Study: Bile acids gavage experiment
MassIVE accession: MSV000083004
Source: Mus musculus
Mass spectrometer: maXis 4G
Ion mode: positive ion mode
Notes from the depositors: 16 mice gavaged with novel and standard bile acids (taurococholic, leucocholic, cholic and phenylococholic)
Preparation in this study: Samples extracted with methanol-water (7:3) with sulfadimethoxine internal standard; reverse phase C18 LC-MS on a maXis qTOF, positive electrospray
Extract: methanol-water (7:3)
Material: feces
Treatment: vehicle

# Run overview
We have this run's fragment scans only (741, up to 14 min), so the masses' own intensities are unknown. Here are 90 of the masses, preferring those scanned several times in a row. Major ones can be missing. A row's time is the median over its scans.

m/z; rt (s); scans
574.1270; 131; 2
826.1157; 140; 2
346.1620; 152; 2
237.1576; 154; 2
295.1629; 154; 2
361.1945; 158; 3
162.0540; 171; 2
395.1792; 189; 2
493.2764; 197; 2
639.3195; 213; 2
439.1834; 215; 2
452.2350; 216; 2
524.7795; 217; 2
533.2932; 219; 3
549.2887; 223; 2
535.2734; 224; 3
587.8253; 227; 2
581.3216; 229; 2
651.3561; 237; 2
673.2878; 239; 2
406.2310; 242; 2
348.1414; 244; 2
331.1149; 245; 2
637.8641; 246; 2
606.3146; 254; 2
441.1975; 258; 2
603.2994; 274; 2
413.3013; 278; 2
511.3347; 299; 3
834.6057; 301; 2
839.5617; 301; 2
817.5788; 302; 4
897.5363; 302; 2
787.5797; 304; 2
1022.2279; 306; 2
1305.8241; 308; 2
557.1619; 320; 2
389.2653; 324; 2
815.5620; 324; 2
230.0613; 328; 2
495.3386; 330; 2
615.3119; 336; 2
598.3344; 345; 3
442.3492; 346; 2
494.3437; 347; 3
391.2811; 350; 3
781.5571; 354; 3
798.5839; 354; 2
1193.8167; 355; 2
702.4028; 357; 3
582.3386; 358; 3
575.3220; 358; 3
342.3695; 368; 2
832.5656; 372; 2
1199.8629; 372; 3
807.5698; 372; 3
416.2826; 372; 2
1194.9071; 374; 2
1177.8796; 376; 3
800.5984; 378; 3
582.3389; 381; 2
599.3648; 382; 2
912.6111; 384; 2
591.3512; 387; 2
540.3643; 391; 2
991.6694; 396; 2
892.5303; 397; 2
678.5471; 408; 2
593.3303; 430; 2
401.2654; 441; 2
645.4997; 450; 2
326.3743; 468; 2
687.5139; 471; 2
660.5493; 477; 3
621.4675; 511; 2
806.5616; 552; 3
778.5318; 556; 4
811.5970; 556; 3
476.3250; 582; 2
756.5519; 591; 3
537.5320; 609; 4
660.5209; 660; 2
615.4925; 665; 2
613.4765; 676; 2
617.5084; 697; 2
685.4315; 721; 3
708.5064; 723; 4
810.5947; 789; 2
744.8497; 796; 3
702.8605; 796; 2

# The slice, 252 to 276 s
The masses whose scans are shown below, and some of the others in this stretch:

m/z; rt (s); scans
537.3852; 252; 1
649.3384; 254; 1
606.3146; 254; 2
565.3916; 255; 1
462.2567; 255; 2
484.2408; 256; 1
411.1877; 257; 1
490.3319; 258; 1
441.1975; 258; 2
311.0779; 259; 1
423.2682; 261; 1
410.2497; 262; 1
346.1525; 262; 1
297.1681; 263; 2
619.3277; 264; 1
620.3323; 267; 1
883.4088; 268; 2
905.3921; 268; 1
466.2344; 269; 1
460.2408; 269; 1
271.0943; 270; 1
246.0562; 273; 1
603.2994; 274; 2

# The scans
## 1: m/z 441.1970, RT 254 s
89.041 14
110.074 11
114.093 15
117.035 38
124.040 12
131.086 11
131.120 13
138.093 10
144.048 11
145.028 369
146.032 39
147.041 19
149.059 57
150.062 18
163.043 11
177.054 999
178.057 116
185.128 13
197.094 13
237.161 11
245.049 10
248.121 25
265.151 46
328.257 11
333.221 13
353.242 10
C24H28N2O6, seen as [M+H]+; assigned to Diferuloyl putrescine, COc1cc(C=CC(=O)NCCCCNC(=O)C=Cc2ccc(O)c(OC)c2)ccc1O. (p = 0.92). Class: Cinnamic acids and derivatives.
Chance of each structure for C24H28N2O6 [M+H]+: Diferuloyl putrescine, COc1cc(C=CC(=O)NCCCCNC(=O)C=Cc2ccc(O)c(OC)c2)ccc1O, p=92% | other, p=8%
Fragment ions: 145.028: C9H5O2+ | 149.059: C9H9O2+ | 177.054: C10H9O3+ feruloyl acylium

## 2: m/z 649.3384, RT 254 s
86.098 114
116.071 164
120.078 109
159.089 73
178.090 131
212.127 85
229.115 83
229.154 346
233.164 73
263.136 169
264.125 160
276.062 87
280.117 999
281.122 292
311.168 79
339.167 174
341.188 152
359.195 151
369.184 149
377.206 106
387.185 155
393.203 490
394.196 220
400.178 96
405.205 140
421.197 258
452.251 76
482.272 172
C32H49N4O10+; most likely C32H48N4O10 as [M+H]+. No structure assigned. (p = 0.74).
Fragment ions: 116.071: C5H10NO2+ | 212.127: C11H18NO3+ | 229.115: C5H17N4O6+ | 229.154: C11H21N2O3+ | 233.164: C14H21N2O+ | 263.136: C9H19N4O5+ | 264.125: C17H16N2O+• | 276.062: C12H10N3O5+ | 280.117: C14H18NO5+ | 339.167: C15H23N4O5+ | 341.188: C23H23N3+• | 359.195: C17H29NO7+• | 377.206: C20H29N2O5+ | 393.203: C20H29N2O6+ | 394.196: C19H28N3O6+ | 421.197: C21H29N2O7+ | 482.272: C20H40N3O10+

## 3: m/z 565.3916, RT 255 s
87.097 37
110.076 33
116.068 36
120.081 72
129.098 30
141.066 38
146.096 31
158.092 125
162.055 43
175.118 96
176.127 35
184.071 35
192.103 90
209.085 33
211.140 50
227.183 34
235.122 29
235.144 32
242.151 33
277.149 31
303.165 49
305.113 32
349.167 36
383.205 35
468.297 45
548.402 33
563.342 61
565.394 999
C30H53N4O6+; most likely C30H52N4O6 as [M+H]+. No structure assigned. (p = 0.73). Class: Steroids and steroid derivatives. A better scan would help confirm this.
Fragment ions: 120.081: C8H10N+ | 141.066: C6H9N2O2+ | 146.096: C10H12N+ | 158.092: C6H12N3O2+ | 162.055: C9H8NO2+ | 184.071: C7H10N3O3+ | 192.103: C11H14NO2+ | 211.140: C6H19N4O4+ | 235.144: C13H19N2O2+ | 277.149: C10H21N4O5+ | 303.165: C12H23N4O5+ | 305.113: C15H17N2O5+ | 383.205: C18H29N3O6+• | 468.297: C28H40N2O4+• | 565.394: precursor

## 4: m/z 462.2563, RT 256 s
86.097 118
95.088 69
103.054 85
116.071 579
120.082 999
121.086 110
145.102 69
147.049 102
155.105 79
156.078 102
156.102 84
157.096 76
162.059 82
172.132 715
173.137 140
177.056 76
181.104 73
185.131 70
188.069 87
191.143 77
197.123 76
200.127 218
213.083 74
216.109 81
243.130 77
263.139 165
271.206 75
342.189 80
C24H36N3O6+; most likely C24H35N3O6 as [M+H]+. No structure assigned.

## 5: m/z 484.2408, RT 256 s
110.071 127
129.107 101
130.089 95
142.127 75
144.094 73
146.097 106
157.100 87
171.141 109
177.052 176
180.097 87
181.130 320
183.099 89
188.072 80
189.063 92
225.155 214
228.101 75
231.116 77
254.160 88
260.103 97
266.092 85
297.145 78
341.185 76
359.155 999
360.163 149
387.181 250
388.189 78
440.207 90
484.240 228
Best ion formula, uncertain: C26H34N3O6+. This spectrum alone may not be enough to confirm it.

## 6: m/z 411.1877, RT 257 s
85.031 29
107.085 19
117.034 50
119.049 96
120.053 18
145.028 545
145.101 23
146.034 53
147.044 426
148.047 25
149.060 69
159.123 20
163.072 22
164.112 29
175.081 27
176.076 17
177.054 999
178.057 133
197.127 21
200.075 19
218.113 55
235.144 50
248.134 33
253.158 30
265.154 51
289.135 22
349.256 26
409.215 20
Likely COc1cc(C=CC(=O)NCCCCNC(=O)C=Cc2ccc(O)cc2)ccc1O (C23H26N2O5, [M+H]+). (p = 0.71). Class: Cinnamic acids and derivatives.
Chance of each structure for C23H26N2O5 [M+H]+: COc1cc(C=CC(=O)NCCCCNC(=O)C=Cc2ccc(O)cc2)ccc1O, p=71% | Coumaroyl feruloylputrescine, COc1cc(C=CC(=O)N(CCCCN)C(=O)C=Cc2ccc(O)cc2)ccc1O, p=4% | other, p=25%
Fragment ions: 117.034: C8H5O+ | 119.049: C8H7O+ | 145.028: C9H5O2+ | 147.044: C9H7O2+ coumaroyl acylium | 149.060: C9H9O2+ | 177.054: C10H9O3+ feruloyl acylium | 235.144: C13H19N2O2+ | 265.154: C14H21N2O3+

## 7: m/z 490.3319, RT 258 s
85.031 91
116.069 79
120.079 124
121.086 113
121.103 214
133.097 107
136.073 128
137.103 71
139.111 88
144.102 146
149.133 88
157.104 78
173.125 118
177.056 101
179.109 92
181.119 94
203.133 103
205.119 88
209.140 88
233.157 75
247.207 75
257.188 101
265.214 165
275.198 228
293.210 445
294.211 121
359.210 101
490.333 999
Small ions: 149.133 C11H17+, 144.102 C7H14NO2+, 133.097 C5H13N2O2+, 121.086 C5H13O3+.

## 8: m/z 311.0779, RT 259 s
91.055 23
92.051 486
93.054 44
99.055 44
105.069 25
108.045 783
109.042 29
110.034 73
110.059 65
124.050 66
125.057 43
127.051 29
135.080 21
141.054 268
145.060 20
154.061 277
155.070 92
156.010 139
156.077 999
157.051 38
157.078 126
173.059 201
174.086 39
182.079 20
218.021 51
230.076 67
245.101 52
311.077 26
Level 2: Sulfadimethoxine | C12H14N4O4S | [M+H]+ | COc1cc(NS(=O)(=O)c2ccc(N)cc2)nc(OC)n1 Regioisomers cannot be ruled out by MS2. Class: Benzenoids / Benzene and substituted derivatives.
Fragment ions: 99.055: C4H7N2O+ | 108.045: C6H6NO+ | 124.050: C5H6N3O+ | 127.051: C5H7N2O2+ | 141.054: C7H9O3+ | 154.061: C6H8N3O2+ | 155.070: C8H11O3+ | 156.010: C4H4N4OS+• | 156.077: C6H10N3O2+ | 157.051: C8H5N4+ | 311.077: precursor

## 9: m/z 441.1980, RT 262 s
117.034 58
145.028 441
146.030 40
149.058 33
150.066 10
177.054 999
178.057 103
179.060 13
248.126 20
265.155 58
Formula C24H28N2O6, ion [M+H]+. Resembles Diferuloyl putrescine (COc1cc(C=CC(=O)NCCCCNC(=O)C=Cc2ccc(O)c(OC)c2)ccc1O) but not peak for peak; possibly an isomer. Compound class: Phenols.
Fragment ions: 117.034: C8H5O+ | 145.028: C9H5O2+ | 177.054: C10H9O3+ | 265.155: C14H21N2O3+

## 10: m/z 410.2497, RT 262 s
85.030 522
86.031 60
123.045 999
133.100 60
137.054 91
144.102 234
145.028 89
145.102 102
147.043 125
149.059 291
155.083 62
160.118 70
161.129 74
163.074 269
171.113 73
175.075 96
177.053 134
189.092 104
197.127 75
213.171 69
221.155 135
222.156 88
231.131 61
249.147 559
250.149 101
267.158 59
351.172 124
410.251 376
Best ion formula, uncertain: C22H36NO6+.

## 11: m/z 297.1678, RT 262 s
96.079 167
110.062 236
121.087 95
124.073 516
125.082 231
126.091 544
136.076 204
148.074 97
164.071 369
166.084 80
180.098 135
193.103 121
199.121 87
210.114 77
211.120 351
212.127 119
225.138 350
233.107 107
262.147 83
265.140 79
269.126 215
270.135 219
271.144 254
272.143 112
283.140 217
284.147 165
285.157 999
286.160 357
Small ions: 136.076 C8H10NO+. Often a marker: 136.076 (tyrosine immonium); isomers are possible.

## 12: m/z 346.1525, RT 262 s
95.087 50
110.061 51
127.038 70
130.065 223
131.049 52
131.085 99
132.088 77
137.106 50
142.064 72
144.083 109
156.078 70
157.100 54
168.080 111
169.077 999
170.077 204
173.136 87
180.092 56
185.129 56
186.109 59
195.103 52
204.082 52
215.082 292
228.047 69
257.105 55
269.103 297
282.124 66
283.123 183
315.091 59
Best ion formula, uncertain: C21H20N3O2+. (p = 0.56).
Fragment ions: 130.065: C9H8N+ | 131.049: C9H7O+ | 131.085: C10H11+ | 169.077: C11H9N2+ | 215.082: C12H11N2O2+ | 282.124: C16H16N3O2+ loss of C5H4 | 283.123: C20H15N2+ loss of CH5NO2

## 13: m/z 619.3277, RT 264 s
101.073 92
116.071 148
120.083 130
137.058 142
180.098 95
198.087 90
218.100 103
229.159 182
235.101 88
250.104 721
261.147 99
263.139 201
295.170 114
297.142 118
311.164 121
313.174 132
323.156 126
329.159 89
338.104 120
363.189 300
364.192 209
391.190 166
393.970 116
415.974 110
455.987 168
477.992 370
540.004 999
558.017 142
Best ion formula, uncertain: C31H47N4O9+. A better scan would help confirm this. (p = 0.69).
Fragment ions: 116.071: C5H10NO2+ | 137.058: C6H7N3O+• | 180.098: C5H14N3O4+ | 198.087: C8H12N3O3+ | 229.159: C16H21O+ | 261.147: C16H21O3+ | 263.139: C14H19N2O3+ | 295.170: C20H23O2+ | 311.164: C20H23O3+ | 313.174: C15H25N2O5+ | 323.156: C11H23N4O7+ | 329.159: C16H25O7+ | 338.104: C22H14N2O2+• | 364.192: C23H26NO3+

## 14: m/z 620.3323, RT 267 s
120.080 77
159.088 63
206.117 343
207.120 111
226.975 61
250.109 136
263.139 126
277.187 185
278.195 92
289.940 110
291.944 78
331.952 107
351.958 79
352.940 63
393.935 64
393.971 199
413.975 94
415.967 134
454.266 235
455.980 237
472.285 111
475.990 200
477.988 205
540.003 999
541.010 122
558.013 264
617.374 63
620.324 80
Best ion formula, uncertain: C31H47N4O9+. What was isolated is the M+1 isotope of that ion.

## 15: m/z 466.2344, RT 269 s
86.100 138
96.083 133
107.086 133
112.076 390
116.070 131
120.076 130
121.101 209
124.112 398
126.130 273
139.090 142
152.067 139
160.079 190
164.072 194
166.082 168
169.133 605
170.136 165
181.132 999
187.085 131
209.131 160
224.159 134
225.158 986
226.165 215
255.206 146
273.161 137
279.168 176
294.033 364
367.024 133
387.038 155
Small ions: 169.133 C9H17N2O+, 124.112 C8H14N+, 121.101 C9H13+, 116.070 C5H10NO2+, 112.076 C6H10NO+.

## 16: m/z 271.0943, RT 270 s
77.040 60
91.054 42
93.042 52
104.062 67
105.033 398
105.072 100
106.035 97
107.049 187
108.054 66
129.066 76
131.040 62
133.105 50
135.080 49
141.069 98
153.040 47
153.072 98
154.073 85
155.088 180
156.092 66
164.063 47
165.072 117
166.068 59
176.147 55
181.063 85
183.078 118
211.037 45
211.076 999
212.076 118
The ion is C16H15O4+. A better scan would help confirm this. (p = 0.95).
Fragment ions: 91.054: C7H7+ | 105.033: C7H5O+ | 107.049: C7H7O+ | 135.080: C9H11O+ | 211.076: C14H11O2+ loss of C2H4O2

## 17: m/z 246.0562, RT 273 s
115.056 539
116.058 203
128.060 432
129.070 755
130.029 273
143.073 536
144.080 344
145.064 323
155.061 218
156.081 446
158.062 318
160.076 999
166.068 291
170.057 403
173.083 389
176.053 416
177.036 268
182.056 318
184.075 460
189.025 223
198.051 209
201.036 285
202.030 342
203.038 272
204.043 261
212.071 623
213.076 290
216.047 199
Candidate ion formulas, none certain: C13H12NO2S+ 0.85. Under C13H12NO2S+: fragment formulas: 216.047 C12H10NOS+, 212.071 C13H10NO2+, 201.036 C12H9OS+, 177.036 C10H9OS+, 176.053 C10H10NS+, 160.076 C10H10NO+, 156.081 C11H10N+, 145.064 C10H9O+, 144.080 C10H10N+, 129.070 C10H9+. Neutral losses: CH2O to 216.047, H2S to 212.071, CH3NO to 201.036.

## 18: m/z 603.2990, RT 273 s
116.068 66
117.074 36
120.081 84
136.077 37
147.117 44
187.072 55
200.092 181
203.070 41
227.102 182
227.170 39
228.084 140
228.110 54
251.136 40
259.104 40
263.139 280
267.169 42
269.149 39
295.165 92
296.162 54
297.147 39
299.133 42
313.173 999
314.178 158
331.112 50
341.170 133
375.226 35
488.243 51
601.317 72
C30H43N4O9+; most likely C30H42N4O9 as [M+H]+. No structure assigned. A better scan would help confirm this. (p = 0.86).
Fragment ions: 120.081: C8H10N+ | 147.117: C11H15+ | 187.072: C7H11N2O4+ | 200.092: C9H14NO4+ | 203.070: C12H11O3+ | 227.102: C10H15N2O4+ | 259.104: C9H15N4O5+ | 263.139: C14H19N2O3+ | 267.169: C14H23N2O3+ | 295.165: C15H23N2O4+ | 299.133: C11H23O9+ | 341.170: C16H25N2O6+

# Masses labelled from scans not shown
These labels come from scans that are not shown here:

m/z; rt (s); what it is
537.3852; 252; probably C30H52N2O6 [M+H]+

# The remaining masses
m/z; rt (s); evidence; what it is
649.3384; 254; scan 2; probably C32H48N4O10 [M+H]+
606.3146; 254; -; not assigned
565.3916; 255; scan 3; probably C30H52N4O6 [M+H]+
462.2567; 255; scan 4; probably C24H35N3O6 [M+H]+
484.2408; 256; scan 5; tentatively C26H34N3O6+
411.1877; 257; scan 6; likely COc1cc(C=CC(=O)NCCCCNC(=O)C=Cc2ccc(O)cc2)ccc1O, C23H26N2O5 [M+H]+
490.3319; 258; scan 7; not assigned
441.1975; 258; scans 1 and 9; Diferuloyl putrescine, C24H28N2O6 [M+H]+
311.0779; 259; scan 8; putatively Sulfadimethoxine, C12H14N4O4S [M+H]+, often an added standard
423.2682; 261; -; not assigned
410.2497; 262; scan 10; tentatively C22H36NO6+
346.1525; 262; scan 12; tentatively C21H20N3O2+
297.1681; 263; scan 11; not assigned
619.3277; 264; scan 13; tentatively C31H47N4O9+
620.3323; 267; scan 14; perhaps an isotope peak of C31H47N4O9+
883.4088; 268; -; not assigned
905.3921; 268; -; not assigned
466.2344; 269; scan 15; not assigned
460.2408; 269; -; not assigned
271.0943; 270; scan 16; probably C16H15O4+
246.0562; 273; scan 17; not assigned
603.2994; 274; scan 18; probably C30H42N4O9 [M+H]+